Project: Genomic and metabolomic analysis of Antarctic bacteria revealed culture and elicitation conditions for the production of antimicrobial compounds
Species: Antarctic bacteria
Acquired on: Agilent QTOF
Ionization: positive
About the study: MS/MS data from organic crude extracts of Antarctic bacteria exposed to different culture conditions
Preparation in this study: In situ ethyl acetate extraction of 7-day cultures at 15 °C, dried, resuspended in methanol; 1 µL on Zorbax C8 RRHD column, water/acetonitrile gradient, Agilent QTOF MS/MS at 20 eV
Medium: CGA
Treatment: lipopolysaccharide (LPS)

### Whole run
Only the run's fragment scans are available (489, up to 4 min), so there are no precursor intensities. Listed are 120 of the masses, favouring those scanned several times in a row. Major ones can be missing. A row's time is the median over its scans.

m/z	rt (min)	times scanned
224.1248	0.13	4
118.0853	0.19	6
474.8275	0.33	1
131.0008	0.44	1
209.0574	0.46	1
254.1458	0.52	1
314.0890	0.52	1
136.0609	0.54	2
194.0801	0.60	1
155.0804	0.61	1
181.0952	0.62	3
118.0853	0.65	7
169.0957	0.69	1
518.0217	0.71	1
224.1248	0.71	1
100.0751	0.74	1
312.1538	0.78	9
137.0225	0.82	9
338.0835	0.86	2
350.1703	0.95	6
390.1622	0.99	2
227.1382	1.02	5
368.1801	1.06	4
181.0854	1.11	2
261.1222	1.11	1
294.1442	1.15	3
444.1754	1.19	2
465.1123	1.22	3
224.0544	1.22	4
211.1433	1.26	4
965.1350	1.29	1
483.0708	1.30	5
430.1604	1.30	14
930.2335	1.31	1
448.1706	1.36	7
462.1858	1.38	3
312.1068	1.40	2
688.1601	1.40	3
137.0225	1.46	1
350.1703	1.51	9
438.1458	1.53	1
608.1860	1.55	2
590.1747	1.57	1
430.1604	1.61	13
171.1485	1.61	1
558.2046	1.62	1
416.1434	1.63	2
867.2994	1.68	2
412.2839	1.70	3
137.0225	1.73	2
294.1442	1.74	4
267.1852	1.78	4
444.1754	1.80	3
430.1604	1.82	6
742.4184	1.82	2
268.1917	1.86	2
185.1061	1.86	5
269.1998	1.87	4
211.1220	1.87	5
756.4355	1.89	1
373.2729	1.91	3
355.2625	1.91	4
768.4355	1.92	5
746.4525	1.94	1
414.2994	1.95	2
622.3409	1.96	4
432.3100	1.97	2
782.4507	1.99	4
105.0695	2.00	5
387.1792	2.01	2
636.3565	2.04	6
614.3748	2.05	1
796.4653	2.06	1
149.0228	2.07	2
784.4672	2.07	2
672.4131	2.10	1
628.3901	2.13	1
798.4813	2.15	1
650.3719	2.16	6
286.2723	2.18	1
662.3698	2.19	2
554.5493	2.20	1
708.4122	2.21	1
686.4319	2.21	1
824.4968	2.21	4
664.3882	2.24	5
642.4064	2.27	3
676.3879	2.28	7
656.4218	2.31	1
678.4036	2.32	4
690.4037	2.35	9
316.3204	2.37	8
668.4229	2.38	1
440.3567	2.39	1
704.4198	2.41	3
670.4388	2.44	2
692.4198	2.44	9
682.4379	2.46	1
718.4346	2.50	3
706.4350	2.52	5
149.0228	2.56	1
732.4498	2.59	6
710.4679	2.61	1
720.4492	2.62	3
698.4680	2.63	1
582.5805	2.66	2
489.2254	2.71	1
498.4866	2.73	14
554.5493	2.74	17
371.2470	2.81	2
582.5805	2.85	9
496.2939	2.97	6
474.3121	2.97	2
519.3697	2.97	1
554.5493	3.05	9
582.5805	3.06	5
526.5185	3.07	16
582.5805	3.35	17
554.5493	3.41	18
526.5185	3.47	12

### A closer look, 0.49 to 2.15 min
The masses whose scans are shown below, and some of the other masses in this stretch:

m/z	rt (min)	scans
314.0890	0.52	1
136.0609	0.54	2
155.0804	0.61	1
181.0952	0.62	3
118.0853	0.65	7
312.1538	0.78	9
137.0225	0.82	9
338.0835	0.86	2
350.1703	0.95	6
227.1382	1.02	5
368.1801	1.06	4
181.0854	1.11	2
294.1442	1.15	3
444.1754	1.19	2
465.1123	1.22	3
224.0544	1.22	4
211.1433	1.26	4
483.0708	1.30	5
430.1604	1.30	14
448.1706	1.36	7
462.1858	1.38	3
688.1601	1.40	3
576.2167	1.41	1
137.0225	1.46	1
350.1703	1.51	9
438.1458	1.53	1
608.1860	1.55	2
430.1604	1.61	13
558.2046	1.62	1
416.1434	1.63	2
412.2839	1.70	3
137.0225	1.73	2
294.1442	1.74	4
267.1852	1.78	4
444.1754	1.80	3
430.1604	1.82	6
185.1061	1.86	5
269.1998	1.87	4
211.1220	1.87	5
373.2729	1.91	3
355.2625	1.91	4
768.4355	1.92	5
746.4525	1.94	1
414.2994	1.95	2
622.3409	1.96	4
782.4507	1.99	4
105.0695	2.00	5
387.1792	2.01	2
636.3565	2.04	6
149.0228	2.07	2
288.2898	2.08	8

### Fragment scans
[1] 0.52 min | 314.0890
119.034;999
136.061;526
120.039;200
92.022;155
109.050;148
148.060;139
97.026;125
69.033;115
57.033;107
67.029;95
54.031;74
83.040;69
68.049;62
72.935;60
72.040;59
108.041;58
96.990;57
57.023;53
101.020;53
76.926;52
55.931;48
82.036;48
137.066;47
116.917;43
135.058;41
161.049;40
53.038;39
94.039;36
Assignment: C11H16N5O4S+; most likely C11H15N5O4S as [M+H]+. No structure assigned.
Chance of each structure for C11H15N5O4S [M+H]+:
  5'-Deoxy-5'-(methylsulfinyl)adenosine, C[S+]([O-])CC1OC(n2cnc3c(N)ncnc32)C(O)C1O (0.21)
  none of these (0.79)
Peak assignments:
  m/z 161.049 C4H9N4OS+ (C7H7NO3 lost)
  m/z 135.058 C4H11N2OS+ (C7H5N3O3 lost)
  m/z 69.033 C4H5O+
  m/z 68.049 C4H6N+
  m/z 67.029 C3H3N2+
  m/z 57.033 C3H5O+

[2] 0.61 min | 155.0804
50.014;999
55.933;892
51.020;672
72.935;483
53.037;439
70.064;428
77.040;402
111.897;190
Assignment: C7H11N2O2+; most likely C7H10N2O2 as [M+H]+. No structure assigned.
Chance of each structure for C7H10N2O2 [M+H]+:
  Cyclo-prolylglycine, O=C1NCC(=O)N2CCCC12 (0.21)
  cyanomethyl pyrrolidine-2-carboxylate, N#CCOC(=O)C1CCCN1 (0.03)
  none of these (0.76)
Peak assignments:
  m/z 77.040 C6H5+ (CH6N2O2 lost)
  m/z 70.064 C4H8N+ (C3H3NO2 lost)
  m/z 53.037 C4H5+ (C3H6N2O2 lost)

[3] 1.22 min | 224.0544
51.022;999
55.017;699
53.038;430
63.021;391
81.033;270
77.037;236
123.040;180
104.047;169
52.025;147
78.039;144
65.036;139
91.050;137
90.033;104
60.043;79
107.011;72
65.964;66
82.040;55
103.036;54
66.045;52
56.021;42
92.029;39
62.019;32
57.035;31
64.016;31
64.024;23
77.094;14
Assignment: C10H10NO5+; most likely C10H9NO5 as [M+H]+. No structure assigned.
Peak assignments:
  m/z 90.033 C6H4N+ (C4H6O5 lost)
  m/z 81.033 C5H5O+ (C5H5NO4 lost)
  m/z 77.037 C6H5+ (C4H5NO5 lost)
  m/z 63.021 C5H3+ (C5H7NO5 lost)
  m/z 60.043 C2H6NO+ (C8H4O4 lost)
  m/z 55.017 C3H3O+ (C7H7NO4 lost)
  m/z 53.038 C4H5+ (C6H5NO5 lost)
  m/z 51.022 C4H3+ (C6H7NO5 lost)

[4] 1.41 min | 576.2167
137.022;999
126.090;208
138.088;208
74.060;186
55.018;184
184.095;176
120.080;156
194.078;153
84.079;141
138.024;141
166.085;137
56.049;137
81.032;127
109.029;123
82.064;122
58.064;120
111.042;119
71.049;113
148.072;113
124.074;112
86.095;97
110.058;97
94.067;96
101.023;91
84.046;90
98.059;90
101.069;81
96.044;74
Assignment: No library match. No formula scored well. Low-mass fragments fit 101.023 C4H5O3+, 86.095 C5H12N+, 84.079 C5H10N+, 74.060 C3H8NO+, 58.064 C3H8N+, 56.049 C3H6N+, 55.018 C3H3O+.

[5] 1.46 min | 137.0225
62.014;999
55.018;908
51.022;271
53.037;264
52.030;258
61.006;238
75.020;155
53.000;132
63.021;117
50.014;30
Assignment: Composition C7H5O3+; not identified further.
Peak assignments:
  m/z 55.018 C3H3O+ (C4H2O2 lost)
  m/z 53.037 C4H5+ (C3O3 lost)
  m/z 51.022 C4H3+ (C3H2O3 lost)

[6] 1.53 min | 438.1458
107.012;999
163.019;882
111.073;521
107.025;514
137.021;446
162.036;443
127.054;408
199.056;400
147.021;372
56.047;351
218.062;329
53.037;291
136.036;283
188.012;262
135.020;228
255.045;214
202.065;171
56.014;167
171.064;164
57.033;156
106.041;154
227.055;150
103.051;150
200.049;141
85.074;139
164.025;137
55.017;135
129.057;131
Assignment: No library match. No formula scored well. Low-mass fragments fit 85.074 C4H9N2+, 57.033 C3H5O+, 56.014 C2H2NO+, 55.017 C3H3O+.

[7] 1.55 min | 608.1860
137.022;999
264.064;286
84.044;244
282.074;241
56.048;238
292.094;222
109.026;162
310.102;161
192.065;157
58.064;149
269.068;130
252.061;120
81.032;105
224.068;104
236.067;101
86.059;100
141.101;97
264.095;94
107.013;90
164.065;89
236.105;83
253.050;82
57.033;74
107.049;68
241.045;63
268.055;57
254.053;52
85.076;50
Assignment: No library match. No formula scored well. Low-mass fragments fit 86.059 C4H8NO+, 85.076 C4H9N2+, 58.064 C3H8N+, 57.033 C3H5O+, 56.048 C3H6N+.

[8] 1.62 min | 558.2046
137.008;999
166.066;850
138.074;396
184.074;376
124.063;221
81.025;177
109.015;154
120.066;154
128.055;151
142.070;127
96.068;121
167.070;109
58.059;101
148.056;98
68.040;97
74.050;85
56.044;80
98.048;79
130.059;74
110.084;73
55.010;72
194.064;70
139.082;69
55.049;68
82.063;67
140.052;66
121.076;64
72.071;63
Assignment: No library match. No formula scored well.

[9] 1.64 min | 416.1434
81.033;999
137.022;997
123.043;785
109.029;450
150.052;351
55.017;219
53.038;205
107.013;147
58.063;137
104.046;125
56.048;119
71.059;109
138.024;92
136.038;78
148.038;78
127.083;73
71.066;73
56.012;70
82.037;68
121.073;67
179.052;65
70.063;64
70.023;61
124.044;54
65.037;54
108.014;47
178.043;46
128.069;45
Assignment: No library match. Ranked ion formulas (unconfirmed): C20H22N3O7+, score 0.39. Low-mass fragments fit 71.059 C3H7N2+, 58.063 C3H8N+, 56.048 C3H6N+, 56.012 C2H2NO+, 55.017 C3H3O+.

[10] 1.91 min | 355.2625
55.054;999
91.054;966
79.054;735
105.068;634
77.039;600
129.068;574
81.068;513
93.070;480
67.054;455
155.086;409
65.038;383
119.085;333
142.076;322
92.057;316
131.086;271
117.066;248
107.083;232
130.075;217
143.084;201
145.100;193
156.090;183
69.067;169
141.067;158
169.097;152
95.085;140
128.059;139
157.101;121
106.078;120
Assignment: Composition C24H35O2+; not identified further. This ion alone may not settle the call.
Peak assignments:
  m/z 157.101 C12H13+ (C12H22O2 lost)
  m/z 155.086 C12H11+
  m/z 145.100 C11H13+
  m/z 143.084 C11H11+
  m/z 131.086 C10H11+
  m/z 129.068 C10H9+
  m/z 119.085 C9H11+
  m/z 95.085 C7H11+
  m/z 93.070 C7H9+
  m/z 91.054 C7H7+
  m/z 81.068 C6H9+
  m/z 79.054 C6H7+
  m/z 77.039 C6H5+
  m/z 67.054 C5H7+
  m/z 65.038 C5H5+
  m/z 55.054 C4H7+

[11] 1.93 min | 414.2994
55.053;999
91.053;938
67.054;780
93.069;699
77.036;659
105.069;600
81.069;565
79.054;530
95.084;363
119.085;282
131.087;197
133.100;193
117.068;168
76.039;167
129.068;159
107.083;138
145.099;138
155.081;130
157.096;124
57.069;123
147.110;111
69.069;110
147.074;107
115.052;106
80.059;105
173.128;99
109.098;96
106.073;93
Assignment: Composition C26H40NO3+; not identified further.
Peak assignments:
  m/z 133.100 C10H13+
  m/z 129.068 C10H9+
  m/z 119.085 C9H11+
  m/z 117.068 C9H9+
  m/z 105.069 C8H9+
  m/z 95.084 C7H11+
  m/z 93.069 C7H9+
  m/z 91.053 C7H7+
  m/z 81.069 C6H9+
  m/z 79.054 C6H7+
  m/z 76.039 C2H6NO2+
  m/z 69.069 C5H9+
  m/z 67.054 C5H7+
  m/z 57.069 C4H9+
  m/z 55.053 C4H7+

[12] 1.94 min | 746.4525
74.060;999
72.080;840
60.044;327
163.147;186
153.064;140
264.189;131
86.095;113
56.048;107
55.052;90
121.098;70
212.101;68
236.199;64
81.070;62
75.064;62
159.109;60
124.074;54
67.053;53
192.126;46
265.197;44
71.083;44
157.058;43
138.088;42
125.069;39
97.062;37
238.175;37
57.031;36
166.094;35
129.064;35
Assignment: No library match. No formula scored well. Low-mass fragments fit 86.095 C5H12N+, 81.070 C6H9+, 74.060 C3H8NO+, 72.080 C4H10N+, 60.044 C2H6NO+, 56.048 C3H6N+.

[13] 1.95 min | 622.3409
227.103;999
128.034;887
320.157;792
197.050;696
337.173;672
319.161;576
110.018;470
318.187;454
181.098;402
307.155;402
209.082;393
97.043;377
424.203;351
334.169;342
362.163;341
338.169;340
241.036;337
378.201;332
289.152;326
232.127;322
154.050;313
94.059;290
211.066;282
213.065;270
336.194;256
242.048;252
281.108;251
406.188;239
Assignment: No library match. No formula scored well. Low-mass fragments fit 128.034 C5H6NO3+.

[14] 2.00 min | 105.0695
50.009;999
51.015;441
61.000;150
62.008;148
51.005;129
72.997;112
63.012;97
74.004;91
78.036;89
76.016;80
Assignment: Composition C8H9+; not identified further. Some main peaks are unassigned, so the spectrum may be mixed.

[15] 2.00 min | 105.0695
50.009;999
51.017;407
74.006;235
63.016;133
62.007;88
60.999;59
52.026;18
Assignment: Composition C8H9+; not identified further. Some main peaks are unassigned, so the spectrum may be mixed.

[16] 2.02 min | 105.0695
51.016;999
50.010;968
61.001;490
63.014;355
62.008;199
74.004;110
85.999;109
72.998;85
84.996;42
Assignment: Composition C8H9+; not identified further. Some main peaks are unassigned, so the spectrum may be mixed.

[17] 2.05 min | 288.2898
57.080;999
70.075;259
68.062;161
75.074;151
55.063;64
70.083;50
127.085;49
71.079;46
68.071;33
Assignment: Composition C17H38NO2+; not identified further. A better scan would help confirm this. Some main peaks are unassigned, so the spectrum may be mixed.

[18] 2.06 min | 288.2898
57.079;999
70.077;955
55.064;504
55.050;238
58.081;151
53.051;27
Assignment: Composition C17H38NO2+; not identified further. A better scan would help confirm this. Some main peaks are unassigned, so the spectrum may be mixed.

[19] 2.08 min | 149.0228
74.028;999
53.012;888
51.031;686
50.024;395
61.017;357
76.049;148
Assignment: Best ion formula, uncertain: C8H5O3+. Some main peaks are unassigned, so the spectrum may be mixed.

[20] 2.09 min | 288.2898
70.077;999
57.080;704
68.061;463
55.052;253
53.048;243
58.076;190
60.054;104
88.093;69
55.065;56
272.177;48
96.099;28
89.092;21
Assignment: Best ion formula, uncertain: C17H38NO2+. A better scan would help confirm this.

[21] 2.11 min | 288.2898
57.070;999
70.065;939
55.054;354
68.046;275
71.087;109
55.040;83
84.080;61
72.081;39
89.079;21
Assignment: Best ion formula, uncertain: C17H38NO2+.
Chance of each structure for C17H34O2 [M+NH4]+:
  Isopropyl myristate, CCCCCCCCCCCCCC(=O)OC(C)C (0.09)
  Ethyl pentadecanoate, CCCCCCCCCCCCCCC(=O)OCC (0.03)
  none of these (0.88)
Peak assignments:
  m/z 84.080 C5H10N+
  m/z 70.065 C4H8N+
  m/z 57.070 C4H9+
  m/z 55.054 C4H7+

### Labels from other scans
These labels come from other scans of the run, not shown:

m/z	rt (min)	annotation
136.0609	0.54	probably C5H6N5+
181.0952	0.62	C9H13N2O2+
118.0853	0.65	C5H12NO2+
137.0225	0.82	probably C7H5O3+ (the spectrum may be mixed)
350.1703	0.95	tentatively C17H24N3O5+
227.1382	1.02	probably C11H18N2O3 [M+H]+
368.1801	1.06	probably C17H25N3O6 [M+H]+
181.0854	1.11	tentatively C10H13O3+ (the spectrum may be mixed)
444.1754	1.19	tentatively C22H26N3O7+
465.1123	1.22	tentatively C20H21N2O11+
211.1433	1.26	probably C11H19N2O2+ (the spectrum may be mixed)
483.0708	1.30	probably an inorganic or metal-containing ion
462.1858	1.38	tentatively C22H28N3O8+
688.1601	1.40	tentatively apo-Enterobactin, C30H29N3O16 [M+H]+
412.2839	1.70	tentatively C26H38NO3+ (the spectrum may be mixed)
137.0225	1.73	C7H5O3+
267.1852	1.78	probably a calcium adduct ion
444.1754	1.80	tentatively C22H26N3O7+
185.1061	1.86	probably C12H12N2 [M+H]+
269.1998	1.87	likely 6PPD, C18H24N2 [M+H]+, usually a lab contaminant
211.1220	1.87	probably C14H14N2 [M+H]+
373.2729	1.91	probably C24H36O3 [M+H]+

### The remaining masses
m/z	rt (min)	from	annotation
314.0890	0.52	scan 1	probably C11H15N5O4S [M+H]+
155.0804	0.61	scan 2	probably C7H10N2O2 [M+H]+
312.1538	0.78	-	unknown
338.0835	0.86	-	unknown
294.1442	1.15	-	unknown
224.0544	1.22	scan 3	probably C10H9NO5 [M+H]+
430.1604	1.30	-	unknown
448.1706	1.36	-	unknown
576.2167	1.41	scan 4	unknown
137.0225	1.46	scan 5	C7H5O3+
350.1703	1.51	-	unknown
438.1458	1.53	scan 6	unknown
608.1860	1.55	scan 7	unknown
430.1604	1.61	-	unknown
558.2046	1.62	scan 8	unknown
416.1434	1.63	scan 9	unknown
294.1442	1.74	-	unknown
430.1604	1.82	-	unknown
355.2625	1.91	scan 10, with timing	probably [M+H-H2O]+ of the molecule that gives 373.2729 (C24H36O3)
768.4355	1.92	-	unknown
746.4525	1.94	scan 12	unknown
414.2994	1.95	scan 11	C26H40NO3+
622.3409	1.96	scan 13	unknown
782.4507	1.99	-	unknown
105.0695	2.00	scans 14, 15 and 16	probably C8H9+ (the spectrum may be mixed)
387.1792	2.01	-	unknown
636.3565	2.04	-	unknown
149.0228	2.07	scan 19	tentatively C8H5O3+ (the spectrum may be mixed)
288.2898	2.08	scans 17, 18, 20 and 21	probably C17H38NO2+ (the spectrum may be mixed)

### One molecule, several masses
- At 1.91 min, 2 masses probably come from one molecule, C24H36O3: 373.2729 [M+H]+ and 355.2625 [M+H-H2O]+.